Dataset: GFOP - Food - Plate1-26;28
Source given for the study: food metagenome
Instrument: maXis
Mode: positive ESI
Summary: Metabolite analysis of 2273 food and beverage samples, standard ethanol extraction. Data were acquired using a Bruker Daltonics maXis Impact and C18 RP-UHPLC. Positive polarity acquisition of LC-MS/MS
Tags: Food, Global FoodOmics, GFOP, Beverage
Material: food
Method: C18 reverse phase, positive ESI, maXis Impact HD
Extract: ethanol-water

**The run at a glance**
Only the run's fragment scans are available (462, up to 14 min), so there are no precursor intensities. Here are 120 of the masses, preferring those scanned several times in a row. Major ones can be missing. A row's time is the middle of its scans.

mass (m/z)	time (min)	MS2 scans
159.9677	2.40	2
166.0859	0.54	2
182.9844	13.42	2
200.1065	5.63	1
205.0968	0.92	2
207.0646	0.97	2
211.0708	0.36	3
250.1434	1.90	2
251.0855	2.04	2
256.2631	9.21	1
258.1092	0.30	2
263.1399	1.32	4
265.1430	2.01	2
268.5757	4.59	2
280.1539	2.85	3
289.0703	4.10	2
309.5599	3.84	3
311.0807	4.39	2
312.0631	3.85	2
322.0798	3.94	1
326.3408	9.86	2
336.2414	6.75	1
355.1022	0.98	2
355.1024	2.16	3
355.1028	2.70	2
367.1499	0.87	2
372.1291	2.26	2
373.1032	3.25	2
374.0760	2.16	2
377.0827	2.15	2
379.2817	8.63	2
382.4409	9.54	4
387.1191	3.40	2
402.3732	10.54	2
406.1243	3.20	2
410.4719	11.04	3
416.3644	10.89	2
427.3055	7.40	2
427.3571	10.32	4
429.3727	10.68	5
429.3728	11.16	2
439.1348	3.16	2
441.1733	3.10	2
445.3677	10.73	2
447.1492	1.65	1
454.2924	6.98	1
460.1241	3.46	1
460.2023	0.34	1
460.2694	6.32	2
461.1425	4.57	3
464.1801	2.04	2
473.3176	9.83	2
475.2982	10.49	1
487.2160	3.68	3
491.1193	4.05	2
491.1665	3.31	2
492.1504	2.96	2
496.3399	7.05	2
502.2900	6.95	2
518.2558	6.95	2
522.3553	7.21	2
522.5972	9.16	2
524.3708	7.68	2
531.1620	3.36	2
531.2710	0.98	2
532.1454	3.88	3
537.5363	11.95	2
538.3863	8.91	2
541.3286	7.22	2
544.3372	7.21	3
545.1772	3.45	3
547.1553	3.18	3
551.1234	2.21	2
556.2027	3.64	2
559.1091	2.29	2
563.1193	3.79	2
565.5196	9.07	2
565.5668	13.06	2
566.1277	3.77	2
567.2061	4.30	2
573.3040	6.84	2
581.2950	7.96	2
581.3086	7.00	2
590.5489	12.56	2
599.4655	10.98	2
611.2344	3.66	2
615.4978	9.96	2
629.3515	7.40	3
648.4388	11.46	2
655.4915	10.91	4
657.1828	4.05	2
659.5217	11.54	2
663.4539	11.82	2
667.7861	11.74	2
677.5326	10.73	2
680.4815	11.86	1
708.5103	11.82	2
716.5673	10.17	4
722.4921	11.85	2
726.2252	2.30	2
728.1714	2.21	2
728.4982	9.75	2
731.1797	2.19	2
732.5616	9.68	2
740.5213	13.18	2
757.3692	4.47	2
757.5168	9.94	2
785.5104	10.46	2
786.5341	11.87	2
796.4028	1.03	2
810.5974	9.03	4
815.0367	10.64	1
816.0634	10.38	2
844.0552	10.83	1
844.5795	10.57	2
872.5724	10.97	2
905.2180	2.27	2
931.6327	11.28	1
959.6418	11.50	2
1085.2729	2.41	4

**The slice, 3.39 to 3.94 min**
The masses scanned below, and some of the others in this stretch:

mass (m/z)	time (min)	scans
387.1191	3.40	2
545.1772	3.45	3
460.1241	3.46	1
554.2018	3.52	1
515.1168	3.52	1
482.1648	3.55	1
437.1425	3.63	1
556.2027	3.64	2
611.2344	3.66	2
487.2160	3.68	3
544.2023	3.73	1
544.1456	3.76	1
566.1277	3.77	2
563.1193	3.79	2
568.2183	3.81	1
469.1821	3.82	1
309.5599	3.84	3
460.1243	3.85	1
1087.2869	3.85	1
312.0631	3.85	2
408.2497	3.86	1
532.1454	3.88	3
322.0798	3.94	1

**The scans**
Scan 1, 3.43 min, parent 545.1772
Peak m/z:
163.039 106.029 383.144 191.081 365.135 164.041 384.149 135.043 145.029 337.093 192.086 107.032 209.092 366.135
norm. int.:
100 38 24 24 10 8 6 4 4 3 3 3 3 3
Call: Candidate ion formulas, none certain: C26H29N2O11+, score 0.34. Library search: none.

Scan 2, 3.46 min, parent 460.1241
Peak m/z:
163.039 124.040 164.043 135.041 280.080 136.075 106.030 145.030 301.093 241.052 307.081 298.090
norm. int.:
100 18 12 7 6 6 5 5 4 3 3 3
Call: Likely formula C22H21NO10 ([M+H]+, ion C22H22NO10+). Likely class: Organooxygen compounds.
Peaks:
  106.030 C6H4NO+
  124.040 C6H6NO2+
  136.075 C8H10NO+
  163.039 C9H7O3+
  280.080 C13H14NO6+

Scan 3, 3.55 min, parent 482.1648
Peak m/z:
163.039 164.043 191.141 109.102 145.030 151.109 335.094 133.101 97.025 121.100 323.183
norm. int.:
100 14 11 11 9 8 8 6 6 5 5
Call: Fragments with one fitting formula: 133.101 C10H13+, 109.102 C8H13+. No formula scored well. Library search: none.

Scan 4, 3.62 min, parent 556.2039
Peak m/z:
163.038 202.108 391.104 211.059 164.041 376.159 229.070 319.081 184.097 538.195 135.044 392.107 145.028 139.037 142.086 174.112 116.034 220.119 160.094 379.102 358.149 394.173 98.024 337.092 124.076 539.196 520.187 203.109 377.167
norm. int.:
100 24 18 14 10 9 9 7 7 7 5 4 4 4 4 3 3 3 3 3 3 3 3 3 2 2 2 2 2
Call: Likely formula C25H33NO13 ([M+H]+, ion C25H34NO13+). Likely class: Organooxygen compounds.
Peaks:
  135.044 C8H7O2+
  163.038 C9H7O3+
  184.097 C9H14NO3+
  202.108 C9H16NO4+
  211.059 C10H11O5+
  229.070 C10H13O6+
  319.081 C16H15O7+
  376.159 C16H26NO9+
  391.104 C22H17NO6+•

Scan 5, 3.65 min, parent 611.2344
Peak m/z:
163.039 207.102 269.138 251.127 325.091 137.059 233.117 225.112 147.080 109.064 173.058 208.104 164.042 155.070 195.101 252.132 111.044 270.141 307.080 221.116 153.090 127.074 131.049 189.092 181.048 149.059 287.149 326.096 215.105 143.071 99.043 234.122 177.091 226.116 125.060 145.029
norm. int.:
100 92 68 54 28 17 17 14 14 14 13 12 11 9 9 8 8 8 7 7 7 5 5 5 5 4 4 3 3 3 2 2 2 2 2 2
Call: Tentative composition C29H39O14+.
Peaks:
  109.064 C7H9O+
  111.044 C6H7O2+
  127.074 C7H11O2+
  131.049 C9H7O+
  137.059 C8H9O2+
  147.080 C10H11O+
  149.059 C9H9O2+
  153.090 C9H13O2+
  155.070 C8H11O3+
  163.039 C9H7O3+
  195.101 C11H15O3+
  207.102 C12H15O3+
  221.116 C13H17O3+
  225.112 C12H17O4+
  233.117 C14H17O3+
  251.127 C14H19O4+
  269.138 C14H21O5+
  307.080 C15H15O7+
  325.091 C15H17O8+

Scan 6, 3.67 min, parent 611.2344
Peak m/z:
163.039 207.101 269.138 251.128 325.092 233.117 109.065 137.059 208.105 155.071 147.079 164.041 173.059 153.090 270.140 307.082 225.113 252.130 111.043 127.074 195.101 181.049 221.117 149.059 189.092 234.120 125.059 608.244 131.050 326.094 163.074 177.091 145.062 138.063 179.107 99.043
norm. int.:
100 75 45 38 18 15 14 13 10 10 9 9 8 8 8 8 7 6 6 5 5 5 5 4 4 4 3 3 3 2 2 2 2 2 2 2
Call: Tentative composition C29H39O14+.
Peaks:
  109.065 C7H9O+
  111.043 C6H7O2+
  127.074 C7H11O2+
  137.059 C8H9O2+
  153.090 C9H13O2+
  155.071 C8H11O3+
  163.039 C9H7O3+
  173.059 C11H9O2+
  181.049 C9H9O4+
  195.101 C11H15O3+
  207.101 C12H15O3+
  221.117 C13H17O3+
  225.113 C12H17O4+
  233.117 C14H17O3+
  251.128 C14H19O4+
  269.138 C14H21O5+
  307.082 C15H15O7+
  325.092 C15H17O8+

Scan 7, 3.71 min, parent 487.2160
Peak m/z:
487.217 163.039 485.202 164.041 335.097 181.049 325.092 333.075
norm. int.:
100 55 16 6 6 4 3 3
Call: Likely formula C21H36O11 ([M+Na]+, ion C21H36NaO11+). This scan alone may not settle the call.
Peaks:
  163.039 C9H7O3+
  181.049 C9H9O4+
  335.097 C13H19O10+
  487.217 C21H36NaO11+ (precursor)

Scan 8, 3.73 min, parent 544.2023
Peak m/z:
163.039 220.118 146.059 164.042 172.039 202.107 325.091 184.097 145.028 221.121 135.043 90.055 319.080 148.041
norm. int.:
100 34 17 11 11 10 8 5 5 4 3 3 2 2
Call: Likely formula C24H33NO13 ([M+H]+, ion C24H34NO13+). Likely class: Fatty Acyls.
Peaks:
  145.028 C9H5O2+
  146.059 C9H8NO+
  163.039 C9H7O3+
  172.039 C10H6NO2+
  184.097 C9H14NO3+
  202.107 C9H16NO4+
  220.118 C9H18NO5+
  325.091 C15H17O8+

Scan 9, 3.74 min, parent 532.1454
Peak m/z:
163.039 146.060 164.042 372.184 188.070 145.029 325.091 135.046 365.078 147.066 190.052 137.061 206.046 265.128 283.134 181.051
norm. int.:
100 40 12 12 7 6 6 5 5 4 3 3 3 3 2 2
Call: Tentative composition C25H26NO12+.
Peaks:
  145.029 C9H5O2+
  146.060 C9H8NO+
  163.039 C9H7O3+
  188.070 C11H10NO2+
  325.091 C15H17O8+

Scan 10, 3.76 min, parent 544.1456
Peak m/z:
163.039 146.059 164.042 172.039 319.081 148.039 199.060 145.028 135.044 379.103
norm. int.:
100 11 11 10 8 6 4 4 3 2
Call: [M+H]+ of C26H25NO12; a weak lead is O=C(C=Cc1ccc(O)c(O)c1)OC1CC(O)(C(=O)O)CC(O)C1OC(=O)CC1(O)C(=O)Nc2ccccc21 or something close to it. Likely class: Organooxygen compounds.
Peaks:
  145.028 C9H5O2+
  146.059 C9H8NO+
  148.039 C8H6NO2+
  163.039 C9H7O3+
  172.039 C10H6NO2+
  199.060 C9H11O5+
  319.081 C16H15O7+
Structure candidates for C26H25NO12 [M+H]+, most likely first:
  O=C(C=Cc1ccc(O)c(O)c1)OC1CC(O)(C(=O)O)CC(O)C1OC(=O)CC1(O)C(=O)Nc2ccccc21 0.21
  O=C(C=Cc1ccc(O)c(O)c1)OC1CC(O)(C(=O)O)CC(OC(=O)CC2(O)C(=O)Nc3ccccc32)C1O 0.18
  O=C(C=Cc1ccc(O)c(O)c1)OC1C(O)CC(O)(C(=O)O)CC1OC(=O)CC1(O)C(=O)Nc2ccccc21 (in silico) 0.04
  not listed 0.57

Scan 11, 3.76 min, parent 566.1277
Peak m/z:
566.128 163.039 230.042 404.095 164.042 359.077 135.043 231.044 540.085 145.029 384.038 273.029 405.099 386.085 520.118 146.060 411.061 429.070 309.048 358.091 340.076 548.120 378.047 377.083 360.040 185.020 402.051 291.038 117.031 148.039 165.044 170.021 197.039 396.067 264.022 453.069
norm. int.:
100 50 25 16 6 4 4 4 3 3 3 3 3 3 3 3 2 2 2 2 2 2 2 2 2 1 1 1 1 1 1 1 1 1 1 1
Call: Elutes with scan 10, and the two masses fit one molecule, C26H25NO12, as [M+H]+ there and [M+Na]+ here. That would make the ion C26H25NNaO12+.
Peaks:
  135.043 C8H7O2+
  146.060 C9H8NO+
  163.039 C9H7O3+
  230.042 C10H9NNaO4+
  358.091 C18H16NO7+
  359.077 C18H15O8+
  520.118 C25H23NNaO10+ (loss of CH2O2)
  566.128 C26H25NNaO12+ (precursor)
Structure candidates for C26H25NO12 [M+Na]+, most likely first:
  O=C(C=Cc1ccc(O)c(O)c1)OC1CC(O)(C(=O)O)CC(OC(=O)CC2(O)C(=O)Nc3ccccc32)C1O 0.26
  O=C(C=Cc1ccc(O)c(O)c1)OC1CC(O)(C(=O)O)CC(O)C1OC(=O)CC1(O)C(=O)Nc2ccccc21 0.24
  O=C(C=Cc1ccc(O)c(O)c1)OC1C(O)CC(O)(C(=O)O)CC1OC(=O)CC1(O)C(=O)Nc2ccccc21 (in silico) 0.03
  not listed 0.47

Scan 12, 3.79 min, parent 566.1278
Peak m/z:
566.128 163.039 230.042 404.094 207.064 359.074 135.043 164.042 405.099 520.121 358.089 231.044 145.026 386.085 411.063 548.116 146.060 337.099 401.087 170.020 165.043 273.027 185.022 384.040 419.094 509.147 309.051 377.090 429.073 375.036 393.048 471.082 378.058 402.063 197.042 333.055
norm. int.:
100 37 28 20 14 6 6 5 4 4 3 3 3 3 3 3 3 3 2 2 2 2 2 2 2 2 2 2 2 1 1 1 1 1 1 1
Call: Appears at about the same time as scan 10, and together they fit one molecule, C26H25NO12, as [M+H]+ there and [M+Na]+ here. That would make the ion C26H25NNaO12+.
Peaks:
  145.026 C7H6NaO2+
  146.060 C9H8NO+
  163.039 C9H7O3+
  170.020 C8H5NNaO2+
  207.064 C11H11O4+
  230.042 C10H9NNaO4+
  309.051 C19H10NaO3+
  358.089 C16H17NNaO7+
  401.087 C20H17O9+
  404.094 C17H19NNaO9+
  520.121 C25H23NNaO10+ (loss of CH2O2)
  548.116 C26H23NNaO11+ (loss of H2O)
  566.128 C26H25NNaO12+ (precursor)
Structure candidates for C26H25NO12 [M+Na]+, most likely first:
  O=C(C=Cc1ccc(O)c(O)c1)OC1CC(O)(C(=O)O)CC(OC(=O)CC2(O)C(=O)Nc3ccccc32)C1O 0.26
  O=C(C=Cc1ccc(O)c(O)c1)OC1CC(O)(C(=O)O)CC(O)C1OC(=O)CC1(O)C(=O)Nc2ccccc21 0.24
  O=C(C=Cc1ccc(O)c(O)c1)OC1C(O)CC(O)(C(=O)O)CC1OC(=O)CC1(O)C(=O)Nc2ccccc21 (in silico) 0.03
  not listed 0.47

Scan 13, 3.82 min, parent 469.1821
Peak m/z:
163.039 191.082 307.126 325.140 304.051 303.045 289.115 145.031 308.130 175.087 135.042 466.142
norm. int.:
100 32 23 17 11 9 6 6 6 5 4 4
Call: Tentative composition C21H29N2O10+. This scan alone may not settle the call.
Peaks:
  163.039 C9H7O3+
  175.087 C10H11N2O+
  303.045 C10H11N2O9+
  325.140 C15H21N2O6+

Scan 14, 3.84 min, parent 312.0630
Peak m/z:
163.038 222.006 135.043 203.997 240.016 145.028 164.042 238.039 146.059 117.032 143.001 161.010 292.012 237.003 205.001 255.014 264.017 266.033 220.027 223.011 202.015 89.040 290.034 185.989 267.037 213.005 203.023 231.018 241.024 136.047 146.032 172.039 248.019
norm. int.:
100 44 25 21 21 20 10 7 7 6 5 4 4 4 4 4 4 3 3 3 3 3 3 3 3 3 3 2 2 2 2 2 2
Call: Probably not a sample metabolite as such: calcium adduct ion, CaC11H16N2O6+.

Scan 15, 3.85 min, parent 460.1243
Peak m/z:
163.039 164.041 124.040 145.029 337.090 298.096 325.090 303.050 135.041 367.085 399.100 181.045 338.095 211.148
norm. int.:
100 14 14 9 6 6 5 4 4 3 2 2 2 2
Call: Likely formula C22H21NO10 ([M+H]+, ion C22H22NO10+).
Peaks:
  124.040 C6H6NO2+
  145.029 C9H5O2+
  163.039 C9H7O3+
  303.050 C15H11O7+
  325.090 C15H17O8+
  337.090 C16H17O8+

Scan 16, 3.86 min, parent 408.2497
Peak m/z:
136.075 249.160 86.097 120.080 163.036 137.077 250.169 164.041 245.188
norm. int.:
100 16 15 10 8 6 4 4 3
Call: [M+H]+ of C21H33N3O5; a weak lead is Tyr-Leu-Ile, CCC(C)C(NC(=O)C(CC(C)C)NC(=O)C(N)Cc1ccc(O)cc1)C(=O)O or something close to it.
Peaks:
  86.097 C5H12N+
  120.080 C8H10N+
  136.075 C8H10NO+
  249.160 C14H21N2O2+
Structure candidates for C21H33N3O5 [M+H]+, most likely first:
  Tyr-Leu-Leu, CC(C)CC(NC(=O)C(CC(C)C)NC(=O)C(N)Cc1ccc(O)cc1)C(=O)O 0.04
  Tyr-Leu-Ile, CCC(C)C(NC(=O)C(CC(C)C)NC(=O)C(N)Cc1ccc(O)cc1)C(=O)O 0.04
  Neurotensin 11-13, CCC(C)C(NC(=O)C(N)Cc1ccc(O)cc1)C(=O)NC(CC(C)C)C(=O)O 0.03
  Leu-Tyr-Ile, CCC(C)C(NC(=O)C(Cc1ccc(O)cc1)NC(=O)C(N)CC(C)C)C(=O)O 0.03
  not listed 0.86

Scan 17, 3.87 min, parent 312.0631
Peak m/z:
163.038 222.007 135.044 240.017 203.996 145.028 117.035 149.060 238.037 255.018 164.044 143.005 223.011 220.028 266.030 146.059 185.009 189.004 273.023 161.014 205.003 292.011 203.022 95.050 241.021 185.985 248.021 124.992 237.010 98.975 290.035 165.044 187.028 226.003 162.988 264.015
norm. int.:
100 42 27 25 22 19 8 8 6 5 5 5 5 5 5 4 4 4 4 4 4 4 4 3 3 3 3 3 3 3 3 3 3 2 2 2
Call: Probably not a sample metabolite as such: calcium adduct ion, CaC11H16N2O6+.

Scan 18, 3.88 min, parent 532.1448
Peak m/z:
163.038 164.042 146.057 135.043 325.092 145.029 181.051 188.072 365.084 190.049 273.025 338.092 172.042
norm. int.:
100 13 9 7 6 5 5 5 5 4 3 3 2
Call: Tentative composition C25H26NO12+.
Peaks:
  135.043 C8H7O2+
  145.029 C9H5O2+
  163.038 C9H7O3+
  190.049 C10H8NO3+
  325.092 C15H17O8+
  365.084 C17H17O9+

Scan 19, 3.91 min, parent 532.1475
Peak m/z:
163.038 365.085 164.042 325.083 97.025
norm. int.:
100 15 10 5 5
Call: Tentative composition C25H26NO12+. This scan alone may not settle the call.
Peaks:
  163.038 C9H7O3+
  365.085 C17H17O9+

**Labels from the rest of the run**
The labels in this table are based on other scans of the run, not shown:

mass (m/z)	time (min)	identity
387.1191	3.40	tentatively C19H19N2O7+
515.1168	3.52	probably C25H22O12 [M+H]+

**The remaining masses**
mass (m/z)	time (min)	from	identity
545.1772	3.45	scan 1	not assigned
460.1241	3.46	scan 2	probably C22H21NO10 [M+H]+
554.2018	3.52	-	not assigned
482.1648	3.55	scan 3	not assigned
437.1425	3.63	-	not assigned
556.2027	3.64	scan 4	probably C25H33NO13 [M+H]+
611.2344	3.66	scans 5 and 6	tentatively C29H39O14+
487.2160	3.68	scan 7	probably C21H36O11 [M+Na]+
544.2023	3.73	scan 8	probably C24H33NO13 [M+H]+
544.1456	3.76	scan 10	tentatively O=C(C=Cc1ccc(O)c(O)c1)OC1CC(O)(C(=O)O)CC(O)C1OC(=O)CC1(O)C(=O)Nc2ccccc21 or an isomer, C26H25NO12 [M+H]+
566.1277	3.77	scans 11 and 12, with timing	probably [M+Na]+ of the molecule that gives 544.1456 (C26H25NO12)
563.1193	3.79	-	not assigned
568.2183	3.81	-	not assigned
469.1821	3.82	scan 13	tentatively C21H29N2O10+
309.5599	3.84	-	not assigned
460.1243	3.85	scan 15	probably C22H21NO10 [M+H]+
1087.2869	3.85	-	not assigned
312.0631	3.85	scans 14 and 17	probably a calcium adduct ion
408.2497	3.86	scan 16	tentatively Tyr-Leu-Ile or an isomer, C21H33N3O5 [M+H]+
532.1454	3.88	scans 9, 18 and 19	tentatively C25H26NO12+
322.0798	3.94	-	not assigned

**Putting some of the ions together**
- At 3.76 min, 2 masses probably come from one molecule, tentatively O=C(C=Cc1ccc(O)c(O)c1)OC1CC(O)(C(=O)O)CC(O)C1OC(=O)CC1(O)C(=O)Nc2ccccc21 or an isomer (C26H25NO12): 544.1456 [M+H]+ and 566.1277 [M+Na]+.